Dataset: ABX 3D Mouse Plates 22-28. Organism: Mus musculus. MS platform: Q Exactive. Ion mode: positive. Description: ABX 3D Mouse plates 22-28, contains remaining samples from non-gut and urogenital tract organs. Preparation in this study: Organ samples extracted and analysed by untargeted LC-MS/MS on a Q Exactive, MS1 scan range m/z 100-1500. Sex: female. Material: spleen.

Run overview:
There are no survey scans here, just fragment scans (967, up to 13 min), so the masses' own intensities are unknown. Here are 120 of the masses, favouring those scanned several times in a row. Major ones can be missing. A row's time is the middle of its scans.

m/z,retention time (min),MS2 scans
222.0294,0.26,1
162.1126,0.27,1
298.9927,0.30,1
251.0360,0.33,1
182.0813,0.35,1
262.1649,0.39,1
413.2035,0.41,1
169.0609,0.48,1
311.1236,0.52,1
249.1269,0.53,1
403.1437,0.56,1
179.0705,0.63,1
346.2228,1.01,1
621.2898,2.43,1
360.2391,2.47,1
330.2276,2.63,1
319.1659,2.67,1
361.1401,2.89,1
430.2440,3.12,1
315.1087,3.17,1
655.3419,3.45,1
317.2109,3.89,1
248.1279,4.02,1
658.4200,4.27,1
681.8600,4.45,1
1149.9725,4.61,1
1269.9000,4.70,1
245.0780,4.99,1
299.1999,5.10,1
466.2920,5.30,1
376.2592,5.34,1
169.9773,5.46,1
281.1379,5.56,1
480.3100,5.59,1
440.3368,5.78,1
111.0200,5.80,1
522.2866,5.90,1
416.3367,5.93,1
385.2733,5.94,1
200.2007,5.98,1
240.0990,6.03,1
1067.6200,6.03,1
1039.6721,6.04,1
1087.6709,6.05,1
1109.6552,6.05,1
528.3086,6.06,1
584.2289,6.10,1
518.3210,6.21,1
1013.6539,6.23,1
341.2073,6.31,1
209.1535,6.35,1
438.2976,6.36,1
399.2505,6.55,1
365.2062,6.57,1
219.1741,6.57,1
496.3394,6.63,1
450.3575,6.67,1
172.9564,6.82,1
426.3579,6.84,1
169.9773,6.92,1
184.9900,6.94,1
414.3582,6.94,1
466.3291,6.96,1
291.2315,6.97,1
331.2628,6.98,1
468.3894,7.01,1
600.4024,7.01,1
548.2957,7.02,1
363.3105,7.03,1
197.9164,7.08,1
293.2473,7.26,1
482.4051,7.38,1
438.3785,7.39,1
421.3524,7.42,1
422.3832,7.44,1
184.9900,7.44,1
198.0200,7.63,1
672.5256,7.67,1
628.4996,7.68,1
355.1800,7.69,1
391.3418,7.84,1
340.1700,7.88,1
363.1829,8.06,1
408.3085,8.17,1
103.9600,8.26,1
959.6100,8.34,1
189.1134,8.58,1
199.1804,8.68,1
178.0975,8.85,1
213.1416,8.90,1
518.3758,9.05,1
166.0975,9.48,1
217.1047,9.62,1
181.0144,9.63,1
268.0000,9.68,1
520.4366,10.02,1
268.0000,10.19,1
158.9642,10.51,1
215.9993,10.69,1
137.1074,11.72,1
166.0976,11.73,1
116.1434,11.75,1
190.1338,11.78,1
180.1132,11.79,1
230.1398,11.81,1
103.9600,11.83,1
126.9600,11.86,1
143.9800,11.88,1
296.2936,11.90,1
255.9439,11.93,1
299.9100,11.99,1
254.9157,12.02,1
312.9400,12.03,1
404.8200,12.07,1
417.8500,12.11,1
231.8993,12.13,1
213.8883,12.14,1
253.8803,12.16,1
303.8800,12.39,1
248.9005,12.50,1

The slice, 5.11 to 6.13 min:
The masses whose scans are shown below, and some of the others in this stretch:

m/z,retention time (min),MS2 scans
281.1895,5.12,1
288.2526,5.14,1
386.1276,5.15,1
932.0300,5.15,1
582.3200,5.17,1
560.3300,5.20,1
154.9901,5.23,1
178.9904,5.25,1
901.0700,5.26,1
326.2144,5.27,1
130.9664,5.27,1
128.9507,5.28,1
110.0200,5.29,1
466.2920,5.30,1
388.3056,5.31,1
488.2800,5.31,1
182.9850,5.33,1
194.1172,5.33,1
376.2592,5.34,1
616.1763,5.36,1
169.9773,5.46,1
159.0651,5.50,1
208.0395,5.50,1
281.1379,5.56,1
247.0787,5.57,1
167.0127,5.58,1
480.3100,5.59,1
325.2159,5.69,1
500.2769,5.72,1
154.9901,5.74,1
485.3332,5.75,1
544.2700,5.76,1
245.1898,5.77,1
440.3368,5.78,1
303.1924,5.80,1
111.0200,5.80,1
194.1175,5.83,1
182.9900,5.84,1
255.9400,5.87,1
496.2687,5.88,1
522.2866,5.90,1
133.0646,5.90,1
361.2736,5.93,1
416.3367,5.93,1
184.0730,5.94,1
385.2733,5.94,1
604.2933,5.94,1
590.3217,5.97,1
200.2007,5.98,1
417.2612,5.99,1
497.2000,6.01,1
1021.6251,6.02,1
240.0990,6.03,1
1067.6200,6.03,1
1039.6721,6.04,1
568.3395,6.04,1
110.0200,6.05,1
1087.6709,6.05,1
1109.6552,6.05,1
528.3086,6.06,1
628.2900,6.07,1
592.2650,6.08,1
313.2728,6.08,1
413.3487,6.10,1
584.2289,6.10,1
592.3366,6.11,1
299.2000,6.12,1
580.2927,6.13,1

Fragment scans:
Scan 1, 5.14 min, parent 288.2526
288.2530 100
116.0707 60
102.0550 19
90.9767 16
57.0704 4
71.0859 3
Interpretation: [M+H]+ of C16H33NO3; probably 2-(dodecylamino)-3-hydroxybutanoic acid, CCCCCCCCCCCCNC(C(=O)O)C(C)O or a near isomer. Confidence 0.80.
Peak assignments:
- 288.2530 C16H34NO3+ (precursor)
- 116.0707 C5H10NO2+ loss of C11H24O
- 102.0550 C4H8NO2+ loss of C12H26O
- 71.0859 C5H11+
- 57.0704 C4H9+
Candidates for C16H33NO3 [M+H]+, with the chance of each:
- 2-(dodecylamino)-3-hydroxybutanoic acid, CCCCCCCCCCCCNC(C(=O)O)C(C)O: 0.35
- 3-[2-hydroxydodecyl(methyl)amino]propanoic acid, CCCCCCCCCCC(O)CN(C)CCC(=O)O: 0.06
- something else: 0.59

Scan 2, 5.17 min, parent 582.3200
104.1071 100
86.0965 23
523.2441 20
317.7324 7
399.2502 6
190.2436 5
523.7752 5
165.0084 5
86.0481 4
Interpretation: Tentatively the lipid PC 20:3 (C28H50NO8P, [M+Na]+). Confidence 0.58.
Peak assignments:
- 523.2441 C25H41NaO8P+ loss of C3H9N
- 104.1071 C5H14NO+
- 86.0965 C5H12N+

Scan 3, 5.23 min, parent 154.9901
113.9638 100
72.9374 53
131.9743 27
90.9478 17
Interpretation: Reads as inorganic or metal-containing ion. Confidence 0.80.

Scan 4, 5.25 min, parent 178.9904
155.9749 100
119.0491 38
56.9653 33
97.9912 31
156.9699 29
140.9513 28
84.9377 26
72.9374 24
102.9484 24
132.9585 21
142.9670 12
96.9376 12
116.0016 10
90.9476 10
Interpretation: Reads as inorganic or metal-containing ion. Confidence 0.80.

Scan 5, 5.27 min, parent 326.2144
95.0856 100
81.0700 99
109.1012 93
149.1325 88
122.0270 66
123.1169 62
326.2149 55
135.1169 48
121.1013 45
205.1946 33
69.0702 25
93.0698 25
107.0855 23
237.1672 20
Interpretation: [M+H]+ of C18H31NO2S; best candidate, uncertain: S-farnesylcysteine, CC(C)=CCCC(C)=CCCC(C)=CCSCC(N)C(=O)O. Confidence 0.70. Class: Prenol lipids.
Peak assignments:
- 326.2149 C18H32NO2S+ (precursor)
- 237.1672 C15H25S+ loss of C3H7NO2
- 205.1946 C15H25+ loss of C3H7NO2S
- 149.1325 C11H17+ loss of C7H15NO2S
- 135.1169 C10H15+ loss of C8H17NO2S
- 123.1169 C9H15+
- 122.0270 C3H8NO2S+
- 121.1013 C9H13+
- 109.1012 C8H13+
- 107.0855 C8H11+
- 95.0856 C7H11+
- 93.0698 C7H9+
- 81.0700 C6H9+
- 69.0702 C5H9+
Candidates for C18H31NO2S [M+H]+, with the chance of each:
- S-farnesylcysteine, CC(C)=CCCC(C)=CCCC(C)=CCSCC(N)C(=O)O: 0.70
- CC(C)=CCCC(C)=CCCC(C)=CCNC(CS)C(=O)O: 0.08
- something else: 0.22

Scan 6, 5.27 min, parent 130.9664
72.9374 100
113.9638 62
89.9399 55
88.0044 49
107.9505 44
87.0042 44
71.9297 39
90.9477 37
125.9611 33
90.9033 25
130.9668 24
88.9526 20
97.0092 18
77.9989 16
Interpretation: Reads as inorganic or metal-containing ion. Confidence 0.80.

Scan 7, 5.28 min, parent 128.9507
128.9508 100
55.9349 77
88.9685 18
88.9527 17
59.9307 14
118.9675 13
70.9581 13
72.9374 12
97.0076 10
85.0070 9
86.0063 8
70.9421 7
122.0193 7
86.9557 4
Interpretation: Reads as inorganic or metal-containing ion. Confidence 0.80.

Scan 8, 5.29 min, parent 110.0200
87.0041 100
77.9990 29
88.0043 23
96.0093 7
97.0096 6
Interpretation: Reads as inorganic or metal-containing ion. A better scan would help confirm this. Confidence 0.89.

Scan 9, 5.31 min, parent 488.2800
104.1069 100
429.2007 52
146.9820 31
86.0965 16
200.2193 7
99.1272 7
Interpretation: Best ion formula, uncertain: C26H43NNaO4S+. Another ion of the same compound would help confirm this. Confidence 0.84.
Peak assignments:
- 104.1069 C5H14NO+
- 86.0965 C5H12N+

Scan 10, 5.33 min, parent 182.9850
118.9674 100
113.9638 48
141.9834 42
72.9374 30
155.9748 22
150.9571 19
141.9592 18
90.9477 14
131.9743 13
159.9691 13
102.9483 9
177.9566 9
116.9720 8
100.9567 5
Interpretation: Reads as inorganic or metal-containing ion. Confidence 0.80.

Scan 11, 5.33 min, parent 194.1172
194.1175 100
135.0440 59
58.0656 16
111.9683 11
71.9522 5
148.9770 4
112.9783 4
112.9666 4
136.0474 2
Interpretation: Ion C11H16NO2+, likely [M]+ of C11H16NO2; structure open. Confidence 0.80.
Peak assignments:
- 194.1175 C11H16NO2+ (precursor)
- 135.0440 C8H7O2+ loss of C3H9N
- 58.0656 C3H8N+ loss of C8H8O2
Candidates for C11H16NO2 [M]+, with the chance of each:
- (4-carboxyphenyl)methyl-trimethylazanium, C[N+](C)(C)Cc1ccc(C(=O)O)cc1: 0.48
- (3-carboxyphenyl)methyl-trimethylazanium, C[N+](C)(C)Cc1cccc(C(=O)O)c1: 0.03
- something else: 0.49

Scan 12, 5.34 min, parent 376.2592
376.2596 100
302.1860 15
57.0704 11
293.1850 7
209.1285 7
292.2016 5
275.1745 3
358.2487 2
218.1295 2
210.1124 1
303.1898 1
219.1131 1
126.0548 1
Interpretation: [M+H]+ of C21H33N3O3, probably CC(C)(C)C(=O)Nc1cc(NC(=O)C(C)(C)C)cc(NC(=O)C(C)(C)C)c1. Confidence 0.76.
Peak assignments:
- 376.2596 C21H34N3O3+ (precursor)
- 358.2487 C21H32N3O2+ loss of H2O
- 302.1860 C17H24N3O2+ loss of C4H10O
- 293.1850 C16H25N2O3+ loss of C5H9N
- 292.2016 C16H26N3O2+ (piece *Nc1cc(NC(=O)C(C)(C)C)cc(NC(=O)C(C)(C)C)c1)
- 275.1745 C16H23N2O2+ (piece *c1cc(NC(=O)C(C)(C)C)cc(NC(=O)C(C)(C)C)c1)
- 219.1131 C12H15N2O2+ loss of C9H19NO
- 218.1295 C12H16N3O+ loss of C9H18O2
- 210.1124 C11H16NO3+ loss of C10H18N2
- 209.1285 C11H17N2O2+ loss of C10H17NO
- 126.0548 C6H8NO2+
- 57.0704 C4H9+ (piece *C(C)(C)C)
Candidates for C21H33N3O3 [M+H]+, with the chance of each:
- CC(C)(C)C(=O)Nc1cc(NC(=O)C(C)(C)C)cc(NC(=O)C(C)(C)C)c1: 0.76
- something else: 0.24

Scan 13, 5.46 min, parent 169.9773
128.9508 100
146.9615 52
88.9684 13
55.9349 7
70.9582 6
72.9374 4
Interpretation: Reads as inorganic or metal-containing ion. Confidence 0.80.

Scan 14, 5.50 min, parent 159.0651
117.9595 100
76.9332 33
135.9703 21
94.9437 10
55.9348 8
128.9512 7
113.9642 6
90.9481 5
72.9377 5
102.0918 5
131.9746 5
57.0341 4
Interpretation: Best ion formula, uncertain: C7H11O4+. A better scan would help confirm this. Some main peaks are unassigned, so the spectrum may be mixed.

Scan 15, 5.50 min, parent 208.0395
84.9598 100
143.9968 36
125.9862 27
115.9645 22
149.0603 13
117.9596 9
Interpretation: Reads as calcium adduct ion (CaC7H10N3O2+). Confidence 0.80.

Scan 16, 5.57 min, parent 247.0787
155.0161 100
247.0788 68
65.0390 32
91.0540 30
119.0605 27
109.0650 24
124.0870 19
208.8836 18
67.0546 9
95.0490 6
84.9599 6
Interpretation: [M+H]+ of C14H14O2S, probably 1-methyl-4-(4-methylphenyl)sulfonylbenzene, Cc1ccc(S(=O)(=O)c2ccc(C)cc2)cc1. Confidence 0.75. Class: Benzene and substituted derivatives.
Peak assignments:
- 247.0788 C14H15O2S+ (precursor)
- 155.0161 C7H7O2S+ (piece *S(=O)(=O)c1ccc(C)cc1)
- 109.0650 C7H9O+ loss of C7H6OS
- 95.0490 C6H7O+ loss of C8H8OS
- 91.0540 C7H7+ (piece *c1ccc(C)cc1)
- 67.0546 C5H7+ loss of C9H8O2S
- 65.0390 C5H5+ loss of C9H10O2S
Candidates for C14H14O2S [M+H]+, with the chance of each:
- 1-methyl-4-(4-methylphenyl)sulfonylbenzene, Cc1ccc(S(=O)(=O)c2ccc(C)cc2)cc1: 0.75
- something else: 0.25

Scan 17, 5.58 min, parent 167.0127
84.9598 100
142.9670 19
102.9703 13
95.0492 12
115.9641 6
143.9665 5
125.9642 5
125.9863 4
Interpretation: Reads as inorganic or metal-containing ion. Confidence 0.80.

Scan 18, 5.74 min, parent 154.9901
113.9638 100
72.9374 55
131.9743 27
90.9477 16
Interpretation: Reads as inorganic or metal-containing ion. Confidence 0.80.

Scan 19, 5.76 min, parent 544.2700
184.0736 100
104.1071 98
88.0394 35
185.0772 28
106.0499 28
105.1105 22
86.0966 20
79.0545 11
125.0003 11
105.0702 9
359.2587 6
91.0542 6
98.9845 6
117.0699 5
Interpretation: Tentatively the lipid LPS 20:5 (C26H42NO9P, [M+H]+). A better scan would help confirm this. Confidence 0.64.
Peak assignments:
- 359.2587 C23H35O3+ loss of C3H8NO6P
- 184.0736 C5H15NO4P+
- 125.0003 C2H6O4P+
- 117.0699 C9H9+
- 106.0499 C3H8NO3+
- 105.0702 C8H9+
- 104.1071 C5H14NO+
- 98.9845 H4O4P+
- 91.0542 C7H7+
- 88.0394 C3H6NO2+
- 86.0966 C5H12N+
- 79.0545 C6H7+

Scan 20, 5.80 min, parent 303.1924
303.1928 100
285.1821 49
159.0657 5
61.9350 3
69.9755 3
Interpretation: Tentatively the lipid FA 17:3;O (C17H28O3, [M+Na]+). A better scan would help confirm this. Confidence 0.53.
Peak assignments:
- 303.1928 C17H28NaO3+ (precursor)
- 285.1821 C17H26NaO2+ loss of H2O

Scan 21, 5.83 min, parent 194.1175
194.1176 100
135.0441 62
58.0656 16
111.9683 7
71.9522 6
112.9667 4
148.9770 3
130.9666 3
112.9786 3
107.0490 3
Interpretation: [M]+ of C11H16NO2; best candidate, uncertain: (4-carboxyphenyl)methyl-trimethylazanium, C[N+](C)(C)Cc1ccc(C(=O)O)cc1. Confidence 0.52.
Peak assignments:
- 194.1176 C11H16NO2+ (precursor)
- 135.0441 C8H7O2+ loss of C3H9N
- 107.0490 C7H7O+ loss of C4H9NO
- 58.0656 C3H8N+ loss of C8H8O2
Candidates for C11H16NO2 [M]+, with the chance of each:
- (4-carboxyphenyl)methyl-trimethylazanium, C[N+](C)(C)Cc1ccc(C(=O)O)cc1: 0.52
- something else: 0.48

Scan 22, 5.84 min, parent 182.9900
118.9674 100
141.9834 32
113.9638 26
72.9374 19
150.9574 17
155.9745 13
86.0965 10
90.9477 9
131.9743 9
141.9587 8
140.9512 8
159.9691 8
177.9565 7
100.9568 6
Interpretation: Reads as inorganic or metal-containing ion. Confidence 0.80.

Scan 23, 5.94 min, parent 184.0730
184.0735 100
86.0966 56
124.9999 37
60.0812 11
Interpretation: Ion formula C5H15NO4P+; adduct and structure open. Possibly formed in the source. Confidence 1.00.
Peak assignments:
- 184.0735 C5H15NO4P+ (precursor)
- 124.9999 C2H6O4P+ loss of C3H9N
- 86.0966 C5H12N+ loss of H3PO4
- 60.0812 C3H10N+ loss of C2H5O4P

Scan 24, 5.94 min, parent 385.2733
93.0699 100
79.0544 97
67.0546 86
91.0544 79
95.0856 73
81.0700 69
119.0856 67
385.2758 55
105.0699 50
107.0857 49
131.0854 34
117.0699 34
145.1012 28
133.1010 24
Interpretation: Ion formula C25H37O3+; adduct and structure open. Confidence 0.99.
Peak assignments:
- 385.2758 C25H37O3+ (precursor)
- 145.1012 C11H13+
- 133.1010 C10H13+
- 131.0854 C10H11+
- 119.0856 C9H11+
- 117.0699 C9H9+
- 107.0857 C8H11+
- 105.0699 C8H9+
- 95.0856 C7H11+
- 93.0699 C7H9+
- 91.0544 C7H7+
- 81.0700 C6H9+
- 79.0544 C6H7+
- 67.0546 C5H7+

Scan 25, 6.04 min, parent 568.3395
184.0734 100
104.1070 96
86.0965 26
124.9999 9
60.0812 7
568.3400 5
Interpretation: LPC 22:6, C30H50NO7P, [M+H]+; lysophosphatidylcholine by its class-specific fragments.
Peak assignments:
- 568.3400 C30H51NO7P+ (precursor)
- 184.0734 C5H15NO4P+
- 124.9999 C2H6O4P+
- 104.1070 C5H14NO+
- 86.0965 C5H12N+
- 60.0812 C3H10N+

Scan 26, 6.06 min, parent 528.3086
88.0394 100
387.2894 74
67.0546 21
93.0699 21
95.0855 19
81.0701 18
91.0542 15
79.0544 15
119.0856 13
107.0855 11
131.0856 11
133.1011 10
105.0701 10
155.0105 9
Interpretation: LPE 22:5, C27H46NO7P, [M+H]+; lysophosphatidylethanolamine by its class-specific fragments.
Peak assignments:
- 387.2894 C25H39O3+ loss of C2H8NO4P
- 155.0105 C3H8O5P+
- 133.1011 C10H13+
- 131.0856 C10H11+
- 119.0856 C9H11+
- 107.0855 C8H11+
- 105.0701 C8H9+
- 95.0855 C7H11+
- 93.0699 C7H9+
- 91.0542 C7H7+
- 88.0394 C3H6NO2+
- 81.0701 C6H9+
- 79.0544 C6H7+
- 67.0546 C5H7+

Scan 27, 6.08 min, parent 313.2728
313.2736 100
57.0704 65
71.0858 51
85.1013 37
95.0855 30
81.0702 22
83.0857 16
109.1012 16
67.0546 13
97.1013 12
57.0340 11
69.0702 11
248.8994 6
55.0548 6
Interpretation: Ion formula C19H37O3+; adduct and structure open. Confidence 1.00. Class: Glycerolipids. Possibly formed in the source.
Peak assignments:
- 313.2736 C19H37O3+ (precursor)
- 109.1012 C8H13+
- 97.1013 C7H13+
- 95.0855 C7H11+
- 85.1013 C6H13+
- 83.0857 C6H11+
- 81.0702 C6H9+
- 71.0858 C5H11+
- 69.0702 C5H9+
- 67.0546 C5H7+
- 57.0704 C4H9+
- 57.0340 C3H5O+
- 55.0548 C4H7+

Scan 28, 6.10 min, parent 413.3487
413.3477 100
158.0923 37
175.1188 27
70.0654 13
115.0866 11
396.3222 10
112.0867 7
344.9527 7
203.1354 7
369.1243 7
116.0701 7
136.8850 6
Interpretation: C22H44N4O3, [M+H]+: C16:0 N-Acyl Arginine or an isomer (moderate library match). C(CCCCCCCCCCCCC)CC(=O)NC(CCCNC(=N)N)C(=O)O Chain, branch and double-bond positions are not determined.
Peak assignments:
- 413.3477 C22H45N4O3+ (precursor)
- 396.3222 C22H42N3O3+ loss of NH3
- 175.1188 C6H15N4O2+
- 158.0923 C6H12N3O2+
- 116.0701 C5H10NO2+
- 115.0866 C5H11N2O+
- 112.0867 C5H10N3+
- 70.0654 C4H8N+

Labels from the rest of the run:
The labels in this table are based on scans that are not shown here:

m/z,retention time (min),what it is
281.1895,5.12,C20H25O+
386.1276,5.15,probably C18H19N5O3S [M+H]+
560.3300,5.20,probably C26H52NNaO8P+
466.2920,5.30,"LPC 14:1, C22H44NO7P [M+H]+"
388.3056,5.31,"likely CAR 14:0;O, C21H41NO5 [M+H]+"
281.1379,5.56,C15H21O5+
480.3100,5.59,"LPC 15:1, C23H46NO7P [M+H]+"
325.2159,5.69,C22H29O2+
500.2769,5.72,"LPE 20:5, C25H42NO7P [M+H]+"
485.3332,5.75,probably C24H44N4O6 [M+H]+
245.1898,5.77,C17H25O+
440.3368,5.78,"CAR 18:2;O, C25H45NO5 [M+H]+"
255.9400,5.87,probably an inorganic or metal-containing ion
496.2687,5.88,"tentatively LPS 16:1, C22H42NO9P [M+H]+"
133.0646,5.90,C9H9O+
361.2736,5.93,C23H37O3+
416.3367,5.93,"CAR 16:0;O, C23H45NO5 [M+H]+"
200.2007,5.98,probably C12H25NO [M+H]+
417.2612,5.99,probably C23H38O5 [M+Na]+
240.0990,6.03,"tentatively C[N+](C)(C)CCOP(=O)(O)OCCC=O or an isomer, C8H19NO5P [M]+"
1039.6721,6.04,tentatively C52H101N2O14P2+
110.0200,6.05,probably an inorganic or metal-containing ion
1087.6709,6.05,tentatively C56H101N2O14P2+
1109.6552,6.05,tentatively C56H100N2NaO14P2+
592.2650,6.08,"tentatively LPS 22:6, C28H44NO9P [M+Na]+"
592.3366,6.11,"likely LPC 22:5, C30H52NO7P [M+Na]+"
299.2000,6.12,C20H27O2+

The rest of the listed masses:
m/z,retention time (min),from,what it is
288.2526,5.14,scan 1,"likely 2-(dodecylamino)-3-hydroxybutanoic acid or an isomer, C16H33NO3 [M+H]+"
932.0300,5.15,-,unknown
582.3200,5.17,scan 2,"tentatively PC 20:3, C28H50NO8P [M+Na]+"
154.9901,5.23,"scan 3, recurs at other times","probably an inorganic or metal-containing ion (perhaps background, or a peak's tail)"
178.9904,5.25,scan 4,probably an inorganic or metal-containing ion
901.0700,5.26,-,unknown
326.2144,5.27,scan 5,"tentatively S-farnesylcysteine, C18H31NO2S [M+H]+"
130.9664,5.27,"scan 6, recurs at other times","probably an inorganic or metal-containing ion (perhaps background, or a peak's tail)"
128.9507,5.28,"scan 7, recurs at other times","probably an inorganic or metal-containing ion (perhaps background, or a peak's tail)"
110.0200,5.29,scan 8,probably an inorganic or metal-containing ion
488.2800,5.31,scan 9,tentatively C26H43NNaO4S+
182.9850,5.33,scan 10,probably an inorganic or metal-containing ion
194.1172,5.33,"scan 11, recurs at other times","probably C11H16NO2 [M]+ (perhaps background, or a peak's tail)"
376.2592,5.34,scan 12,"likely CC(C)(C)C(=O)Nc1cc(NC(=O)C(C)(C)C)cc(NC(=O)C(C)(C)C)c1, C21H33N3O3 [M+H]+, usually a lab contaminant"
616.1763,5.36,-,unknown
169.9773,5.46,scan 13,probably an inorganic or metal-containing ion
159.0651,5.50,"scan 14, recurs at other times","tentatively C7H11O4+ (the spectrum may be mixed) (perhaps background, or a peak's tail)"
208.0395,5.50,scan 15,probably a calcium adduct ion
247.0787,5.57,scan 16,"likely 1-methyl-4-(4-methylphenyl)sulfonylbenzene, C14H14O2S [M+H]+, usually a lab contaminant"
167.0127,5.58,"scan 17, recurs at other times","probably an inorganic or metal-containing ion (perhaps background, or a peak's tail)"
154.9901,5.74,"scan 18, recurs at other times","probably an inorganic or metal-containing ion (perhaps background, or a peak's tail)"
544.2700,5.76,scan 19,"tentatively LPS 20:5, C26H42NO9P [M+H]+"
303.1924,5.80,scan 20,"tentatively FA 17:3;O, C17H28O3 [M+Na]+"
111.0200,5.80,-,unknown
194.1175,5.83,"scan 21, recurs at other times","tentatively (4-carboxyphenyl)methyl-trimethylazanium, C11H16NO2 [M]+, usually a lab contaminant (perhaps background, or a peak's tail)"
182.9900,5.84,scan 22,probably an inorganic or metal-containing ion
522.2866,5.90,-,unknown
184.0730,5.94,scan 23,C5H15NO4P+
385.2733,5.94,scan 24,C25H37O3+
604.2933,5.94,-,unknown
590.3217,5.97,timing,probably [M+Na]+ of the molecule that gives 568.3395 (LPC 22:6)
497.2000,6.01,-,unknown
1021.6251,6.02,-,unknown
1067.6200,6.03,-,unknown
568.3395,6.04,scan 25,"LPC 22:6, C30H50NO7P [M+H]+"
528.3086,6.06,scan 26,"LPE 22:5, C27H46NO7P [M+H]+"
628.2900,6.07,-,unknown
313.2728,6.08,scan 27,C19H37O3+
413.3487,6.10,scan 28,"tentatively C16:0 N-Acyl Arginine or an isomer, C22H44N4O3 [M+H]+"
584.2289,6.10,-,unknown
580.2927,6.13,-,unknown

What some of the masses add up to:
- At 6.04 min, 2 masses probably come from one molecule, LPC 22:6 (C30H50NO7P): 568.3395 [M+H]+ and 590.3217 [M+Na]+.